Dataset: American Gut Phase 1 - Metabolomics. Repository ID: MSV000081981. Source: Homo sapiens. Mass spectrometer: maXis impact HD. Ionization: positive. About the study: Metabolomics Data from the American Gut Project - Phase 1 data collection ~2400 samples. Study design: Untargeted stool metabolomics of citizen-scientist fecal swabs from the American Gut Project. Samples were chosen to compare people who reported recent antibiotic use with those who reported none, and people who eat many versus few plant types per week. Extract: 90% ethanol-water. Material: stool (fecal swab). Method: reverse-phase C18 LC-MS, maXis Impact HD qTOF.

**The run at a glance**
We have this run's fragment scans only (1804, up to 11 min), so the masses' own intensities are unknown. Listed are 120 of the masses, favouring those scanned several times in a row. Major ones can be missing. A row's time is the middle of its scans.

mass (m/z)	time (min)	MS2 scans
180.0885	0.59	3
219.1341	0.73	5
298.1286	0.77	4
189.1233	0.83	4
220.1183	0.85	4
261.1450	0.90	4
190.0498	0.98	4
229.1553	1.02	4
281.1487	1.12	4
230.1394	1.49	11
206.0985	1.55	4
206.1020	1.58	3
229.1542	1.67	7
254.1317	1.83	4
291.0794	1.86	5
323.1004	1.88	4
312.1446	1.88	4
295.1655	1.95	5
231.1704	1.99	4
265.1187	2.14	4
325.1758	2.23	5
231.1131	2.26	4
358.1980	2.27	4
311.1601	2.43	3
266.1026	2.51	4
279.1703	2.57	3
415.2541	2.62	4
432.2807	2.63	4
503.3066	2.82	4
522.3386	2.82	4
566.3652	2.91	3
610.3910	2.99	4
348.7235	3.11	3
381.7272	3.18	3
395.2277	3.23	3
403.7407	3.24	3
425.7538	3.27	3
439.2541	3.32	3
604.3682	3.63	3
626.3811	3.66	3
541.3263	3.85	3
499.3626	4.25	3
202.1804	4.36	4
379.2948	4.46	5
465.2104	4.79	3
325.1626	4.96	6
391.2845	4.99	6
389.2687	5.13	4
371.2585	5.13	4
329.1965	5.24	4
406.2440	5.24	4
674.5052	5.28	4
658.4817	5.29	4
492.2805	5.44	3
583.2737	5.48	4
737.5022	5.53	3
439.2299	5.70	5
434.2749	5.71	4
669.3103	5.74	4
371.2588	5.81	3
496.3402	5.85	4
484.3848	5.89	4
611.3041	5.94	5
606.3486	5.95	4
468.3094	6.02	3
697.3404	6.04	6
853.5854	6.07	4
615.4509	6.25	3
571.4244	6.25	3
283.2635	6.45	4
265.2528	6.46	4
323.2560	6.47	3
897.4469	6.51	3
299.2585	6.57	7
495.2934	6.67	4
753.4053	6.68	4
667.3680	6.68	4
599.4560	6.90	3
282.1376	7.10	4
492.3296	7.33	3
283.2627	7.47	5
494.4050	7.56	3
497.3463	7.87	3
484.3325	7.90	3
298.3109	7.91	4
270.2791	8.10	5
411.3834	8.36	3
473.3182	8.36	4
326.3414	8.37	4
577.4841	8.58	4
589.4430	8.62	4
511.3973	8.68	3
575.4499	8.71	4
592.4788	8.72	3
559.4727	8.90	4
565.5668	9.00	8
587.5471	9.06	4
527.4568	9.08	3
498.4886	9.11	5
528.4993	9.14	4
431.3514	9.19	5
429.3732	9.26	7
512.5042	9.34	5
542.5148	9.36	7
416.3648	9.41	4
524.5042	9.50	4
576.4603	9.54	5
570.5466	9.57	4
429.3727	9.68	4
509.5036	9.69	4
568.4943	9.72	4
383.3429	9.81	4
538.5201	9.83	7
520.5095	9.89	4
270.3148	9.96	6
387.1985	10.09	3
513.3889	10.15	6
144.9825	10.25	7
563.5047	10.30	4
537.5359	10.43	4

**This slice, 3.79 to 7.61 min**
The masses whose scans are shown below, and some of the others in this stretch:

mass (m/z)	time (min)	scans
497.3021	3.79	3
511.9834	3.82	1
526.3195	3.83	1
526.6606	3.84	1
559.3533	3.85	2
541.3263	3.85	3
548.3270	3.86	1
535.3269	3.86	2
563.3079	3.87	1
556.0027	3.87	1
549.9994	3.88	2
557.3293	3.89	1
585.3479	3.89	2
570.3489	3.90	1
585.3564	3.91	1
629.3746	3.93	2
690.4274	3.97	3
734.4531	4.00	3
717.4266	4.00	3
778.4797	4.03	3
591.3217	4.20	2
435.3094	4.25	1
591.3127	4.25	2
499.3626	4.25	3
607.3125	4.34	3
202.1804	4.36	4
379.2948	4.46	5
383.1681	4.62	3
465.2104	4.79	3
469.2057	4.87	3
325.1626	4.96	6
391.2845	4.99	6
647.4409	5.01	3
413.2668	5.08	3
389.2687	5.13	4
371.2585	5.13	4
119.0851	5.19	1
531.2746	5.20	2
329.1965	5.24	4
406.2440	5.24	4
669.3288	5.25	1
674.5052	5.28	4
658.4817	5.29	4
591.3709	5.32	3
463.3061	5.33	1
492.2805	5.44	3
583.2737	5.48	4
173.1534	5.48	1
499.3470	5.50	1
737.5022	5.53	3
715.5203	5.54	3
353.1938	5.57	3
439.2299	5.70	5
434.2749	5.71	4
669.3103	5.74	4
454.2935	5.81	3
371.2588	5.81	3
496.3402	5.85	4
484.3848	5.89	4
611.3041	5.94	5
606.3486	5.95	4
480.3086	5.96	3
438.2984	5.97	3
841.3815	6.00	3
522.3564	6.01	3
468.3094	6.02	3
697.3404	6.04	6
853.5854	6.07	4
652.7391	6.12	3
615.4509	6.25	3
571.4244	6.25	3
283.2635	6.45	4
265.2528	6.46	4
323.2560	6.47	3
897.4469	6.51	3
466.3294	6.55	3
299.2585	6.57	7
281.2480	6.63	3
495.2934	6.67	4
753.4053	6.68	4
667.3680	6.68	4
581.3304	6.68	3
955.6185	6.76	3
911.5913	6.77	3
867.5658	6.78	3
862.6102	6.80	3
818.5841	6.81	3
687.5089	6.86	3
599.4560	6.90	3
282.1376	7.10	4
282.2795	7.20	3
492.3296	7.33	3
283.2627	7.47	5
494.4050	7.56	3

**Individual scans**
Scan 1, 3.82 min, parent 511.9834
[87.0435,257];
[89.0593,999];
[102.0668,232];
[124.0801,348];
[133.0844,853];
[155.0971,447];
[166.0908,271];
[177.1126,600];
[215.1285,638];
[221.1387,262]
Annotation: Fragments with one fitting formula: 89.0593 C4H9O2+, 87.0435 C4H7O2+. Formula: undetermined. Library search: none.

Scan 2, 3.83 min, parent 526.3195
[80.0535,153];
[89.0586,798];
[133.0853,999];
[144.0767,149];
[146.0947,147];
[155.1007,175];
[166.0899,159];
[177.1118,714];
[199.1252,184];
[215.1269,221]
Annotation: Fragments with one fitting formula: 89.0586 C4H9O2+. Formula: undetermined. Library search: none.

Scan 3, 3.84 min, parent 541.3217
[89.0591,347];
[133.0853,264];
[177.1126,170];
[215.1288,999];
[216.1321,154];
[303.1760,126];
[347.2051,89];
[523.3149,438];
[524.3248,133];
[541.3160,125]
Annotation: Composition C25H49O12+; not identified further. This scan alone may not settle the call.

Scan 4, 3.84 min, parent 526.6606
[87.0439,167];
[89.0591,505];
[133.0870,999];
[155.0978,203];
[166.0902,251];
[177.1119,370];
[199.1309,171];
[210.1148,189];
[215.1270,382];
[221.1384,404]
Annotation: Fragments with one fitting formula: 89.0591 C4H9O2+, 87.0439 C4H7O2+. Formula: undetermined. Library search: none.

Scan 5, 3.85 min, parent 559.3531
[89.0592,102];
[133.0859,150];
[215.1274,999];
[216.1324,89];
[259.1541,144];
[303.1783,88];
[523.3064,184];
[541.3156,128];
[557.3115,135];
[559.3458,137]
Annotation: Fragments with one fitting formula: 133.0859 C6H13O3+, 89.0592 C4H9O2+. Formula: undetermined. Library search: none.

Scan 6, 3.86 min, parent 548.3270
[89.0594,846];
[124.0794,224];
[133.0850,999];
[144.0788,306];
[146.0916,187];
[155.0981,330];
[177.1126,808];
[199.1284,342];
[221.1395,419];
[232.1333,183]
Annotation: Fragments with one fitting formula: 146.0916 C5H12N3O2+, 89.0594 C4H9O2+. Formula: undetermined. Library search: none.

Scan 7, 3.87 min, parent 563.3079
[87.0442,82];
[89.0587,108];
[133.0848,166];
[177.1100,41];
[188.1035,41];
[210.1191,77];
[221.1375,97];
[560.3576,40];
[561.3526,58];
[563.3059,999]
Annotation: Fragments with one fitting formula: 89.0587 C4H9O2+, 87.0442 C4H7O2+. Formula: undetermined. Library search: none.

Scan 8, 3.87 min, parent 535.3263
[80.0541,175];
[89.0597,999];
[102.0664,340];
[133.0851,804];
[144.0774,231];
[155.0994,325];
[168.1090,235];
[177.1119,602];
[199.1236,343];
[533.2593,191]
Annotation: Ion formula probably C30H47O8+. This scan alone may not settle the call.

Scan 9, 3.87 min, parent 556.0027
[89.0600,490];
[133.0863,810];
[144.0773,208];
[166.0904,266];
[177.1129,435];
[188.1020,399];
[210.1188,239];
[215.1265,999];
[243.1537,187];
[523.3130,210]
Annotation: Fragments with one fitting formula: 133.0863 C6H13O3+, 89.0600 C4H9O2+. Formula: undetermined. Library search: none.

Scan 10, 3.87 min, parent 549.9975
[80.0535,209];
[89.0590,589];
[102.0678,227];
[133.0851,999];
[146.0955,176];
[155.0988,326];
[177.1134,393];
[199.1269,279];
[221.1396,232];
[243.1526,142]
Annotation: Fragments with one fitting formula: 146.0955 C10H12N+, 89.0590 C4H9O2+. Formula: undetermined. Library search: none.

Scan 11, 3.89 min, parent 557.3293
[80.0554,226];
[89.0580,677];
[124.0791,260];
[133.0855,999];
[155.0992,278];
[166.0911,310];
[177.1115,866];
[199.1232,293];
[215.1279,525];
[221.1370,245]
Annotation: Formula: undetermined. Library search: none.

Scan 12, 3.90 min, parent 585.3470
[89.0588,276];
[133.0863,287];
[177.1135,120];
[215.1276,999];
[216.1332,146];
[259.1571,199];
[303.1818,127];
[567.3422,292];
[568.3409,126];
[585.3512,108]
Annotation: C27H53O13+; most likely C27H52O13 as [M+H]+. No structure assigned. This scan alone may not settle the call.
Chance of each structure for C27H52O13 [M+H]+:
- O=C(O)CCCCCCCC(=O)OCCOCCOCCOCCOCCOCCOCCOCCOCCO (in silico): 0.07
- C#CCOCCOCCOCCOCCOCCOCCOCCOCCOCCOCCOCCOCCO: 0.05
- other: 0.88
Peaks:
- 585.3512 C27H53O13+ (precursor)
- 215.1276 C11H19O4+
- 133.0863 C6H13O3+
- 89.0588 C4H9O2+

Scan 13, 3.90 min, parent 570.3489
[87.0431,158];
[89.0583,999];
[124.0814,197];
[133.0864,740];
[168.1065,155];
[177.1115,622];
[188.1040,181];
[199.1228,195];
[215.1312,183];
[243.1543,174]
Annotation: Fragments with one fitting formula: 133.0864 C6H13O3+, 87.0431 C4H7O2+. Formula: undetermined. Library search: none.

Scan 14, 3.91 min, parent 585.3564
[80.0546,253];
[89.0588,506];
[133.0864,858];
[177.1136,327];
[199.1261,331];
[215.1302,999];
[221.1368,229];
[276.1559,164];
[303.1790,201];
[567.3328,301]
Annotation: Fragments with one fitting formula: 133.0864 C6H13O3+, 89.0588 C4H9O2+. Formula: undetermined. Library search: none.

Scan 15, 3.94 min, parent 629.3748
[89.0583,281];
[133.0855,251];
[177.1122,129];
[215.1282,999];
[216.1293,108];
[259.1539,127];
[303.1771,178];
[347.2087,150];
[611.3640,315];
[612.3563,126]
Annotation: C29H57O14+; most likely C29H56O14 as [M+H]+. No structure assigned.
Chance of each structure for C29H56O14 [M+H]+:
- O=C(O)CCCCCCCC(=O)OCCOCCOCCOCCOCCOCCOCCOCCOCCOCCO (in silico): 0.20
- other: 0.80
Peaks:
- 611.3640 C29H55O13+ (H2O lost)
- 259.1539 C13H23O5+
- 215.1282 C11H19O4+
- 177.1122 C8H17O4+
- 133.0855 C6H13O3+

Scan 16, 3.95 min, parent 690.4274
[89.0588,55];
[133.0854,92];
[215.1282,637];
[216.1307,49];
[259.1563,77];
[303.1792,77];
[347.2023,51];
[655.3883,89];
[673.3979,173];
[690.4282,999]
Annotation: C31H64NO15+; most likely C31H60O15 as [M+NH4]+. No structure assigned.
Chance of each structure for C31H60O15 [M+NH4]+:
- O=C(O)CCCCCCCC(=O)OCCOCCOCCOCCOCCOCCOCCOCCOCCOCCOCCO (in silico): 0.19
- other: 0.81
Peaks:
- 690.4282 C31H64NO15+ (precursor)
- 673.3979 C31H61O15+ (NH3 lost)
- 655.3883 C31H59O14+ (H2O + NH3 lost)
- 303.1792 C15H27O6+
- 259.1563 C16H21NO2+•
- 215.1282 C11H19O4+
- 133.0854 C6H13O3+
- 89.0588 C4H9O2+

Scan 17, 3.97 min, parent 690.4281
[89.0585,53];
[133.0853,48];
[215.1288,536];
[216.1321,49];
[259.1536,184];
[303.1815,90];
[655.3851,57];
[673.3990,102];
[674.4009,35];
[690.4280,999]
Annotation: Composition C31H64NO15+; not identified further.
Peaks:
- 690.4280 C31H64NO15+ (precursor)
- 673.3990 C31H61O15+ (NH3 lost)
- 655.3851 C31H59O14+ (H2O + NH3 lost)
- 303.1815 C18H25NO3+•
- 259.1536 C13H23O5+
- 215.1288 C14H17NO+•
- 133.0853 C6H13O3+

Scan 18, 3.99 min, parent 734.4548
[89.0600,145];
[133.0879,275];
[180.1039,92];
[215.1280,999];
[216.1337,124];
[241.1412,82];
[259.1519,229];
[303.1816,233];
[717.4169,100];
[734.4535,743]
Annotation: Composition C33H68NO16+; not identified further.
Peaks:
- 734.4535 C33H68NO16+ (precursor)
- 303.1816 C18H25NO3+•
- 259.1519 C13H23O5+
- 215.1280 C11H19O4+
- 89.0600 C4H9O2+

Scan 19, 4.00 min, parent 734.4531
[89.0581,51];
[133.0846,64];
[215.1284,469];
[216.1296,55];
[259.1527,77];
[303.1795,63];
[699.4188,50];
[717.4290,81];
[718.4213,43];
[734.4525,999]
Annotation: C33H68NO16+; most likely C33H64O16 as [M+NH4]+. No structure assigned.
Chance of each structure for C33H64O16 [M+NH4]+:
- O=C(O)CCCCCCCC(=O)OCCOCCOCCOCCOCCOCCOCCOCCOCCOCCOCCOCCO (in silico): 0.19
- other: 0.81
Peaks:
- 734.4525 C33H68NO16+ (precursor)
- 718.4213 C32H64NO16+ (CH4 lost)
- 717.4290 C33H65O16+ (NH3 lost)
- 699.4188 C33H63O15+ (H2O + NH3 lost)
- 303.1795 C15H27O6+
- 259.1527 C13H23O5+
- 215.1284 C11H19O4+

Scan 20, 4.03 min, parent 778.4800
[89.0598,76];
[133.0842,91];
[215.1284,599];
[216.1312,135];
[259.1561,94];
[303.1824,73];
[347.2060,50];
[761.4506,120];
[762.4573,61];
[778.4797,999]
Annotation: C35H72NO17+; most likely C35H68O17 as [M+NH4]+. No structure assigned.
Chance of each structure for C35H68O17 [M+NH4]+:
- O=C(O)CCCCCCCC(=O)OCCOCCOCCOCCOCCOCCOCCOCCOCCOCCOCCOCCOCCO (in silico): 0.20
- other: 0.80
Peaks:
- 778.4797 C35H72NO17+ (precursor)
- 761.4506 C35H69O17+ (NH3 lost)
- 347.2060 C17H31O7+
- 303.1824 C18H25NO3+•
- 259.1561 C16H21NO2+•
- 215.1284 C11H19O4+
- 89.0598 C4H9O2+

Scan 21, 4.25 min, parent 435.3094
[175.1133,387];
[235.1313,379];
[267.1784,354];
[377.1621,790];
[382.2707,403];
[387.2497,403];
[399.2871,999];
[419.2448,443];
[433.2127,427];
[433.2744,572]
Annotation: Ion formula probably C26H43O5+. Much of the strong signal is not assigned to this ion.

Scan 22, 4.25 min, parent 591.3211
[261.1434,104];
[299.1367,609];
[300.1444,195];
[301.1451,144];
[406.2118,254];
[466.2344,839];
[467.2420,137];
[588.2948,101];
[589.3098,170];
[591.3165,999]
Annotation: Candidate ion formulas, none certain: C30H47N4O6S+, score 0.11. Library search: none.

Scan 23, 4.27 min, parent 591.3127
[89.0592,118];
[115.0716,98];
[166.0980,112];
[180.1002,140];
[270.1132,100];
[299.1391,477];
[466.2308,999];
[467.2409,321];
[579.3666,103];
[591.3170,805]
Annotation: Fragments with one fitting formula: 89.0592 C4H9O2+. Formula: undetermined. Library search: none.

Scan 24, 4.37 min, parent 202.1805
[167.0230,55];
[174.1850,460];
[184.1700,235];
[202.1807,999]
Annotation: C11H24NO2+; most likely C11H23NO2 as [M+H]+. No structure assigned.
Chance of each structure for C11H23NO2 [M+H]+:
- CCCCCCCCN(C=O)CCO (in silico): 0.18
- other: 0.82
Peaks:
- 202.1807 C11H24NO2+ (precursor)
- 184.1700 C11H22NO+ (H2O lost)
- 174.1850 C10H24NO+ (CO lost)

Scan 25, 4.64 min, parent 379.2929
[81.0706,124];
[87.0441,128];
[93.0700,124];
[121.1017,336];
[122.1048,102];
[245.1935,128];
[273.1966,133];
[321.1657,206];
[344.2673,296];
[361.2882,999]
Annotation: Fragments with one fitting formula: 121.1017 C9H13+, 93.0700 C7H9+, 87.0441 C4H7O2+, 81.0706 C6H9+. Formula: undetermined. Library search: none.

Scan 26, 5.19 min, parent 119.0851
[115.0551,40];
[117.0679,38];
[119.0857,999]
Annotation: Ion formula probably C9H11+.

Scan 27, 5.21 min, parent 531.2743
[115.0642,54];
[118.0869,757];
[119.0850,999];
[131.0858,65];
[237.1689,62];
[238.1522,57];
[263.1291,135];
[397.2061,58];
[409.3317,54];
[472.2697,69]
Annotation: Fragments with one fitting formula: 131.0858 C10H11+, 119.0850 C9H11+, 118.0869 C5H12NO2+. Formula: undetermined. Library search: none.

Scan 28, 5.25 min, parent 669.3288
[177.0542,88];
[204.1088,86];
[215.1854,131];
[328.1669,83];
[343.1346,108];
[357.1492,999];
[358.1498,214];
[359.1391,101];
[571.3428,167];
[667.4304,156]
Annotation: Formula: undetermined. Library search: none.

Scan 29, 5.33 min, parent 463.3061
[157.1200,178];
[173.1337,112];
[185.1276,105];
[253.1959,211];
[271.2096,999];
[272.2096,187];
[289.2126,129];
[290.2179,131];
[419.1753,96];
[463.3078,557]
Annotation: Formula: undetermined. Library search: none.

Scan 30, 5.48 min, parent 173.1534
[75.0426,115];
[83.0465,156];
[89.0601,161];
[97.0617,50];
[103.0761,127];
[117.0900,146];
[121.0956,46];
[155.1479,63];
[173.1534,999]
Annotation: Tentatively Capric acid, CCCCCCCCCC(=O)O (C10H20O2, [M+H]+). This scan alone may not settle the call.
Chance of each structure for C10H20O2 [M+H]+:
- Capric acid, CCCCCCCCCC(=O)O: 0.57
- Hexyl butyrate, CCCCCCOC(=O)CCC: 0.10
- Hexyl isobutyrate, CCCCCCOC(=O)C(C)C: 0.05
- other: 0.28
Peaks:
- 173.1534 C10H21O2+ (precursor)
- 117.0900 C6H13O2+ (C4H8 lost)
- 103.0761 C5H11O2+ (C5H10 lost)

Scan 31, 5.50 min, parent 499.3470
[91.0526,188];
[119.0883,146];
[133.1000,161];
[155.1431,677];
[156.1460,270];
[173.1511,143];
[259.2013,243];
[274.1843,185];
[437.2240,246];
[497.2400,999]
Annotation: Fragments with one fitting formula: 155.1431 C10H19O+. Formula: undetermined. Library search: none.

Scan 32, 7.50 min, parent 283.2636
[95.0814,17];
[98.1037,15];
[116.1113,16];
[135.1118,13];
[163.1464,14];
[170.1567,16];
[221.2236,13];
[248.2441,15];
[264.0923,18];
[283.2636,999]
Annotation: Composition C18H35O2+; not identified further. This scan alone may not settle the call.

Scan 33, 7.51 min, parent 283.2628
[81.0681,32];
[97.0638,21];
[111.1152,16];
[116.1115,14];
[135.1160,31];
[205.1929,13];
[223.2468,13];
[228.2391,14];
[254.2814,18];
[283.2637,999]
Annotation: C18H35O2+; most likely C18H34O2 as [M+H]+. No structure assigned.

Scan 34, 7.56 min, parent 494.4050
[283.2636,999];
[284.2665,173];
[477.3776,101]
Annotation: Composition C26H56NO7+; not identified further. Much of the strong signal is not assigned to this ion.

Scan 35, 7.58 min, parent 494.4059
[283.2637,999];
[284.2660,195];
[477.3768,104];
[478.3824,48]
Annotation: Composition C26H56NO7+; not identified further. Much of the strong signal is not assigned to this ion.

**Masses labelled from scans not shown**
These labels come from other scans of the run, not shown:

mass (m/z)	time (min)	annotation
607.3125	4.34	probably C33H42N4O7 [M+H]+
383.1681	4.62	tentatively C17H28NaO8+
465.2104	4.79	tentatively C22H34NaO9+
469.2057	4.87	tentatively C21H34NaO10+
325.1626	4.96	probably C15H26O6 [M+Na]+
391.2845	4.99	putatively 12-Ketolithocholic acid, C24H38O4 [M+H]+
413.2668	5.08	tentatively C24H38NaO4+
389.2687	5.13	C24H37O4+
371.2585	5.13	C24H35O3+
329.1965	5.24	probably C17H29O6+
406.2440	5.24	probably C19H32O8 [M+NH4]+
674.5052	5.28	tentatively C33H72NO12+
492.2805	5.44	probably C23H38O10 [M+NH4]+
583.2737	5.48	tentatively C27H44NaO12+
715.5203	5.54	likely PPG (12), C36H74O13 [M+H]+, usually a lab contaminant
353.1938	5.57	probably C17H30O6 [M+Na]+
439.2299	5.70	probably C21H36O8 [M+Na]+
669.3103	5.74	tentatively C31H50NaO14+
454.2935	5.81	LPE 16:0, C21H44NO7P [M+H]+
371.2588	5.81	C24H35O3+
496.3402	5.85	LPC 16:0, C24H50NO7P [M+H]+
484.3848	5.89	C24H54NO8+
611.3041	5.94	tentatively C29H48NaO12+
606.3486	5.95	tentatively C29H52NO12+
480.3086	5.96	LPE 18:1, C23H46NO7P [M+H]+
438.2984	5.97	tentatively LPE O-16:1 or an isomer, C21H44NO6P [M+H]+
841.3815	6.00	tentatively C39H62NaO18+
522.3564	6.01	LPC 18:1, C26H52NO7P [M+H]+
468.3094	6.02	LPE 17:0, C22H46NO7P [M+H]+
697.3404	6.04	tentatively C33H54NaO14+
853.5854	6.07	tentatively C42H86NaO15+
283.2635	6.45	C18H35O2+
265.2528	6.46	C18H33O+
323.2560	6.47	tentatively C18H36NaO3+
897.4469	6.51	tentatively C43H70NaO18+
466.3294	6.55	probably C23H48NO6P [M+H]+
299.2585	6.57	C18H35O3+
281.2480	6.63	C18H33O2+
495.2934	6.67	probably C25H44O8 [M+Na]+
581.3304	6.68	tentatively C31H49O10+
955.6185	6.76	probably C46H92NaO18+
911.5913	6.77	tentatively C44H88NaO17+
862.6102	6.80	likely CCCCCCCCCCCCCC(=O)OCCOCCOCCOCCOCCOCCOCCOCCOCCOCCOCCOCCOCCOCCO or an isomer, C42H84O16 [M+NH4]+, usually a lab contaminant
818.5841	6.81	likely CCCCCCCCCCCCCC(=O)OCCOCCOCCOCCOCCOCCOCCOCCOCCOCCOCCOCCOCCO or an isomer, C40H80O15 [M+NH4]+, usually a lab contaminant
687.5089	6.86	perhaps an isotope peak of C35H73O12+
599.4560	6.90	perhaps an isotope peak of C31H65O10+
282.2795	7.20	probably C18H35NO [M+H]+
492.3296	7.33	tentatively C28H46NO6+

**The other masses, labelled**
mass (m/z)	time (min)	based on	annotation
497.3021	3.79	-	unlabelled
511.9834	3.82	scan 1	unlabelled
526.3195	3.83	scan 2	unlabelled
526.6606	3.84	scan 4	unlabelled
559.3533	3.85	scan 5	unlabelled
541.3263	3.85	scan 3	probably C25H49O12+
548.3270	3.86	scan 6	unlabelled
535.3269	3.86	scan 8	tentatively C30H47O8+, in a PEG-type series, so probably a contaminant
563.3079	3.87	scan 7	unlabelled
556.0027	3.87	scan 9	unlabelled
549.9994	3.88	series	probably a PEG-type polymer or detergent, one of a series with steps of C2H4O
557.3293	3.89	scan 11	unlabelled
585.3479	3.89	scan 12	probably C27H52O13 [M+H]+, in a PEG-type series, so probably a contaminant
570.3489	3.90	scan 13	unlabelled
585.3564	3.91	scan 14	unlabelled
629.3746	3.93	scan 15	probably C29H56O14 [M+H]+, in a PEG-type series, so probably a contaminant
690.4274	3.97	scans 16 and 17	probably C31H60O15 [M+NH4]+, in a PEG-type series, so probably a contaminant
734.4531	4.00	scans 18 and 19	probably C33H64O16 [M+NH4]+, in a PEG-type series, so probably a contaminant
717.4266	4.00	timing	probably [M+H]+ of the molecule that gives 734.4531 (C33H64O16), in a PEG-type series, so probably a contaminant
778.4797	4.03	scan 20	probably C35H68O17 [M+NH4]+, in a PEG-type series, so probably a contaminant
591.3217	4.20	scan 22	unlabelled
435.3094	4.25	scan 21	tentatively C26H43O5+ (the spectrum may be mixed)
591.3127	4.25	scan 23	unlabelled
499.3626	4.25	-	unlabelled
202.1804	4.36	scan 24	probably C11H23NO2 [M+H]+
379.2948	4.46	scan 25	unlabelled
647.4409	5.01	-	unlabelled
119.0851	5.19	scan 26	tentatively C9H11+
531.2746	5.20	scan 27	unlabelled
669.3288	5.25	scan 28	unlabelled
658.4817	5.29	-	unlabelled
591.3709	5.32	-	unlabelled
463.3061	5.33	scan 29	unlabelled
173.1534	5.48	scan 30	tentatively Capric acid, C10H20O2 [M+H]+
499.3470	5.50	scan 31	unlabelled
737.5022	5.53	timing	probably [M+Na]+ of the molecule that gives 715.5203 (likely PPG (12)), usually a lab contaminant
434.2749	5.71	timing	probably [M+NH4]+ of the molecule that gives 439.2299 (C21H36O8)
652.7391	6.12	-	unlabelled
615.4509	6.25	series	probably a PEG-type polymer or detergent, one of a series with steps of C2H4O
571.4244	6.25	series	probably a PEG-type polymer or detergent, one of a series with steps of C2H4O
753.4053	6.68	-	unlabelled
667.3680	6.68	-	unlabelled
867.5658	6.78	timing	probably [M+Na]+ of the molecule that gives 862.6102 (C42H84O16), usually a lab contaminant
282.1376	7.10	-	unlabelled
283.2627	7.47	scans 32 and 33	probably C18H34O2 [M+H]+
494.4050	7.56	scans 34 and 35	probably C26H56NO7+ (the spectrum may be mixed)

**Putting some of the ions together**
- At 4.00 min, 2 masses probably come from one molecule, C33H64O16, in a PEG-type series, so probably a contaminant: 734.4531 [M+NH4]+ and 717.4266 [M+H]+.
- At 5.54 min, 2 masses probably come from one molecule, likely PPG (12) (C36H74O13), usually a lab contaminant: 715.5203 [M+H]+ and 737.5022 [M+Na]+.
- At 5.70 min, 2 masses probably come from one molecule, C21H36O8: 439.2299 [M+Na]+ and 434.2749 [M+NH4]+.
- At 6.80 min, 2 masses probably come from one molecule, likely CCCCCCCCCCCCCC(=O)OCCOCCOCCOCCOCCOCCOCCOCCOCCOCCOCCOCCOCCOCCO or an isomer (C42H84O16), usually a lab contaminant: 862.6102 [M+NH4]+ and 867.5658 [M+Na]+.